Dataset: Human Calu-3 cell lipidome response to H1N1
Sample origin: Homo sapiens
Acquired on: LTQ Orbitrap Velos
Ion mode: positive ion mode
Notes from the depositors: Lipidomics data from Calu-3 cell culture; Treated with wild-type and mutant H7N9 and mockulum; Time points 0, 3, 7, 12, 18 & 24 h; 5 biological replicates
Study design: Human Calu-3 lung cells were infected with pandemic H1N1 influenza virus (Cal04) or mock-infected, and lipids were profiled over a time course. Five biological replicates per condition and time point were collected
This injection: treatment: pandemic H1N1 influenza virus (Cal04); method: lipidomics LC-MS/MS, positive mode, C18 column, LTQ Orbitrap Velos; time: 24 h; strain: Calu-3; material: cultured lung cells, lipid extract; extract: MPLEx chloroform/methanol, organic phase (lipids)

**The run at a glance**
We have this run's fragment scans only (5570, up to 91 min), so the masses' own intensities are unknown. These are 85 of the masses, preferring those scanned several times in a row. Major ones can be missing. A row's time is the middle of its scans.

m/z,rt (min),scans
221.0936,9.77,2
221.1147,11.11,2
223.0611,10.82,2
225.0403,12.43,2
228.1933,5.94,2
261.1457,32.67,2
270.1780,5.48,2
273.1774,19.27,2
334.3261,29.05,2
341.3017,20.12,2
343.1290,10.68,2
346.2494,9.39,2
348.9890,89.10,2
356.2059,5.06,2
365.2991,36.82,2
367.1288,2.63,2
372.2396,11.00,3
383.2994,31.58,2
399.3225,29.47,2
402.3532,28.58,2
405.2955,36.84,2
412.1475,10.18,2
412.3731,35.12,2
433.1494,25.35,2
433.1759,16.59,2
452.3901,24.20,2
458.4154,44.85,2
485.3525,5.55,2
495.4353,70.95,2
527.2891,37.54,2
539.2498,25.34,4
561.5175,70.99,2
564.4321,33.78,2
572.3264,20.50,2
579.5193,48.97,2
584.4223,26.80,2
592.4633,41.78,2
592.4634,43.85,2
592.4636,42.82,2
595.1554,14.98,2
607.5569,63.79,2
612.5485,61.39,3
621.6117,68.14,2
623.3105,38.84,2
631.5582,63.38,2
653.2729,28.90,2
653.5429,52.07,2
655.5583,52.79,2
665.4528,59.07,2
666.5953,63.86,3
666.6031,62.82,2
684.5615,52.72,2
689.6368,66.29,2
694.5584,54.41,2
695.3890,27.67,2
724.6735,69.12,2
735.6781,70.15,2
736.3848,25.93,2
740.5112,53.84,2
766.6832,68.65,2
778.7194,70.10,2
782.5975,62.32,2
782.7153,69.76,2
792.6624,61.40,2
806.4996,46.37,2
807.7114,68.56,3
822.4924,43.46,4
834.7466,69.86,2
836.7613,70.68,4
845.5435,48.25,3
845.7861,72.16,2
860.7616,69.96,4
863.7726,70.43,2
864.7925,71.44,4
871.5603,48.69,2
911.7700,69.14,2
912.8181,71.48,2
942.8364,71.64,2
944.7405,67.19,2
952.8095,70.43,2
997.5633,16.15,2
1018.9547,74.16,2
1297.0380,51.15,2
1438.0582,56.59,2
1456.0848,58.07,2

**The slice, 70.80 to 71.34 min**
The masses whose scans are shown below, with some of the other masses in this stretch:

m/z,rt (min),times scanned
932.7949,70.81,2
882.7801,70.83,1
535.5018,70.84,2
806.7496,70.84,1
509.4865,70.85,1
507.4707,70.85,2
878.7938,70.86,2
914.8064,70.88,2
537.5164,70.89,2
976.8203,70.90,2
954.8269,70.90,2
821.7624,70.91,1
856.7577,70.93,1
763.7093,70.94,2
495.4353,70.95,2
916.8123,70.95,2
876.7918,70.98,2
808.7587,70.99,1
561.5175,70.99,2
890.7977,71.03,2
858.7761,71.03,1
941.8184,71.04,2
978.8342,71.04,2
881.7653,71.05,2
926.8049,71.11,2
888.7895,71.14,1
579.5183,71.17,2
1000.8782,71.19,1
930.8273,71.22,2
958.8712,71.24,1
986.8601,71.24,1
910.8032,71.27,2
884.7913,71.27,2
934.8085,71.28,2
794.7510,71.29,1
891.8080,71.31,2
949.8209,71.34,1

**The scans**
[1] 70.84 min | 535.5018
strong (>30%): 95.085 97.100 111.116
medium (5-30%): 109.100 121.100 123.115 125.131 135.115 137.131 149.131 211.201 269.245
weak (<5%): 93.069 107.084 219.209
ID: Best ion formula, uncertain: C35H67O3+.

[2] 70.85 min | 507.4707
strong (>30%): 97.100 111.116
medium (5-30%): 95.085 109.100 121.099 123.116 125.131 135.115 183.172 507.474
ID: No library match. Formula: undetermined. By mass alone: 123.116 C9H15+, 111.116 C8H15+, 109.100 C8H13+, 97.100 C7H13+, 95.085 C7H11+.

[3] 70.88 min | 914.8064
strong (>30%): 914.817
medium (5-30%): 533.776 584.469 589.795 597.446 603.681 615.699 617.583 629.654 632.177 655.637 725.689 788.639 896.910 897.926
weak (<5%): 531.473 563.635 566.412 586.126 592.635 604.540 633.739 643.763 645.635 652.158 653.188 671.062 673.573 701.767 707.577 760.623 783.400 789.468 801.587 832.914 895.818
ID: The ion is C58H108NO6+. A better scan would help confirm this.

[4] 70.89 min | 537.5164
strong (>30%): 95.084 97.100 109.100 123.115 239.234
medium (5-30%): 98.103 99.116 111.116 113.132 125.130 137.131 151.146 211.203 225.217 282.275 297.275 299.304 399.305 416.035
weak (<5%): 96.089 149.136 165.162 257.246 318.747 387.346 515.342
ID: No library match. Formula: undetermined. By mass alone: 123.115 C9H15+, 111.116 C8H15+, 109.100 C8H13+, 97.100 C7H13+, 95.084 C7H11+.

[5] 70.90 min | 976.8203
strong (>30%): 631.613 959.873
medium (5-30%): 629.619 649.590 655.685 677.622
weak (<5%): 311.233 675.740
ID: The ion is C63H110NO6+. A better scan would help confirm this.

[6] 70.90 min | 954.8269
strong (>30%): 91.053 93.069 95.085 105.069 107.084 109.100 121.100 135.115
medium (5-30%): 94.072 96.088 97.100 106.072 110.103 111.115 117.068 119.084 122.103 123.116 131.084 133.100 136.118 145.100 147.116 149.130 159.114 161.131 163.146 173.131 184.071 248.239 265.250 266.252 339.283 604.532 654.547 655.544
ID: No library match. Formula: undetermined. By mass alone: 135.115 C10H15+, 121.100 C9H13+, 109.100 C8H13+, 95.085 C7H11+, 93.069 C7H9+.

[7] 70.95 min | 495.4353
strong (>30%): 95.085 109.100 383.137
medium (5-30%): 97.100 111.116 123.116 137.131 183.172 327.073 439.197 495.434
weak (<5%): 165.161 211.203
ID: Best ion formula, uncertain: C31H59O4+.

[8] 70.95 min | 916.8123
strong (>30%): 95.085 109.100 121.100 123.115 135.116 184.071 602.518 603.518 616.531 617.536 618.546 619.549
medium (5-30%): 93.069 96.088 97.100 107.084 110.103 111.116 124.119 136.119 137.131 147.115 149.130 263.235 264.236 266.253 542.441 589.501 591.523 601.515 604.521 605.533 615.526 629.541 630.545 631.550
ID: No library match. Formula: undetermined. By mass alone: 135.116 C10H15+, 123.115 C9H15+, 121.100 C9H13+, 109.100 C8H13+, 95.085 C7H11+.

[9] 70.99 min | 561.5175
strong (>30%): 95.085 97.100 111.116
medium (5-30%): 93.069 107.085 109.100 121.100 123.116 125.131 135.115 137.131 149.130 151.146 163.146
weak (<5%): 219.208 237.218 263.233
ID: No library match. Ranked ion formulas (unconfirmed): C37H69O3+, score 0.27. By mass alone: 123.116 C9H15+, 111.116 C8H15+, 109.100 C8H13+, 97.100 C7H13+, 95.085 C7H11+.

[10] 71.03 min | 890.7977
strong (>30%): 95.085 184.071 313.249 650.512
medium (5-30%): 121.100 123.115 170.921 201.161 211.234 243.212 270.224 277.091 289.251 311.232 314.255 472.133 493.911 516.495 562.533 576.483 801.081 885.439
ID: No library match. Formula: undetermined. By mass alone: 123.115 C9H15+, 121.100 C9H13+, 95.085 C7H11+.

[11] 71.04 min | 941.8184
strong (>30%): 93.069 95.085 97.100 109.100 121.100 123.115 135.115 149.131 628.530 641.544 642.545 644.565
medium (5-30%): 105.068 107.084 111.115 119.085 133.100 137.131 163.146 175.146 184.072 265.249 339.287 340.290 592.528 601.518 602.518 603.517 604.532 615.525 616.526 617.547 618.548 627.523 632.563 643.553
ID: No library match. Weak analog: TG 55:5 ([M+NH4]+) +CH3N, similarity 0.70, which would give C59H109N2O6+. Formula: undetermined. By mass alone: 135.115 C10H15+, 121.100 C9H13+, 109.100 C8H13+, 97.100 C7H13+, 95.085 C7H11+.

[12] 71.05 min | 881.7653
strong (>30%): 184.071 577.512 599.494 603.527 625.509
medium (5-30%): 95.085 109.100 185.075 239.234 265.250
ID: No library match. Formula: undetermined. By mass alone: 109.100 C8H13+, 95.085 C7H11+.

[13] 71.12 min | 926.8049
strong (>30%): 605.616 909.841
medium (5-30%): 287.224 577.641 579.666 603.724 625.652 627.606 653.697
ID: The ion is C59H108NO6+. A better scan would help confirm this.

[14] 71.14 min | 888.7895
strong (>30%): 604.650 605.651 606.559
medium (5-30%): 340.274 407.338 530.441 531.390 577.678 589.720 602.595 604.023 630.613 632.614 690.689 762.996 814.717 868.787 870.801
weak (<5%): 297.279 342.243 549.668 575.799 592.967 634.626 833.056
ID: Best ion formula, uncertain: C56H106NO6+. A better scan would help confirm this.

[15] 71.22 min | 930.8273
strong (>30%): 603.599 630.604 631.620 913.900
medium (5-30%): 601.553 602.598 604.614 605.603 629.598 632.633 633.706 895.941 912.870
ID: Best ion formula, uncertain: C59H110NO6+. What was isolated is the M+2 isotope of that ion.

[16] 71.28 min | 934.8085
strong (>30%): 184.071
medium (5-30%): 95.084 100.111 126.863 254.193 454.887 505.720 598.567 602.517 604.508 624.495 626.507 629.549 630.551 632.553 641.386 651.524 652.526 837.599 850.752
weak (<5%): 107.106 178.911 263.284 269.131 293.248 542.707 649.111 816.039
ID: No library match. Formula: undetermined. By mass alone: 100.111 C6H14N+, 95.084 C7H11+.

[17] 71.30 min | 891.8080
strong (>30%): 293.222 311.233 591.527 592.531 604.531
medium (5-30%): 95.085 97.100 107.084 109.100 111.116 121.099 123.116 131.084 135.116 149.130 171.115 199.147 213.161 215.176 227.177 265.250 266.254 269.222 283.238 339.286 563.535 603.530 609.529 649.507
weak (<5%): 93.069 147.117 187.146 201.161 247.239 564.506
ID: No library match. Formula: undetermined. By mass alone: 135.116 C10H15+, 123.116 C9H15+, 109.100 C8H13+, 97.100 C7H13+, 95.085 C7H11+.

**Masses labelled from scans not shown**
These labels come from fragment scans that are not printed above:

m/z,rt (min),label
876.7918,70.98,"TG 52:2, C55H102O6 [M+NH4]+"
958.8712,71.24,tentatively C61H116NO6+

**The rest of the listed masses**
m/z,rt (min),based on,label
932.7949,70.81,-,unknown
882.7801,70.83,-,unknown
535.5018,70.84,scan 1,tentatively C35H67O3+
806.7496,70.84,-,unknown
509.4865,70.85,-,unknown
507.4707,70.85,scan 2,unknown
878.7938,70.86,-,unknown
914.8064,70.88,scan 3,probably C58H108NO6+
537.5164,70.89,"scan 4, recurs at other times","unknown (perhaps background, or a peak's tail)"
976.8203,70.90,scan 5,probably C63H110NO6+
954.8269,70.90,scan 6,unknown
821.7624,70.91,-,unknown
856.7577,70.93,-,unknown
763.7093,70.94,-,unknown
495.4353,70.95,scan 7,tentatively C31H59O4+
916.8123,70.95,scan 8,unknown
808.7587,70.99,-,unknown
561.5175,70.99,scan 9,unknown
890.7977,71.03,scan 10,unknown
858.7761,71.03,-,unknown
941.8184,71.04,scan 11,unknown
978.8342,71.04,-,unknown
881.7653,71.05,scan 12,unknown
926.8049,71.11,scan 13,probably C59H108NO6+
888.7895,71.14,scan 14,tentatively C56H106NO6+
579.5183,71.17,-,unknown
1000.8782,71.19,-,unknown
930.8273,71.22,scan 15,perhaps an isotope peak of C59H110NO6+
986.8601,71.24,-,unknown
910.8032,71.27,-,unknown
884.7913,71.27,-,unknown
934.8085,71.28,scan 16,unknown
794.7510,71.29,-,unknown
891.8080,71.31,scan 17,unknown
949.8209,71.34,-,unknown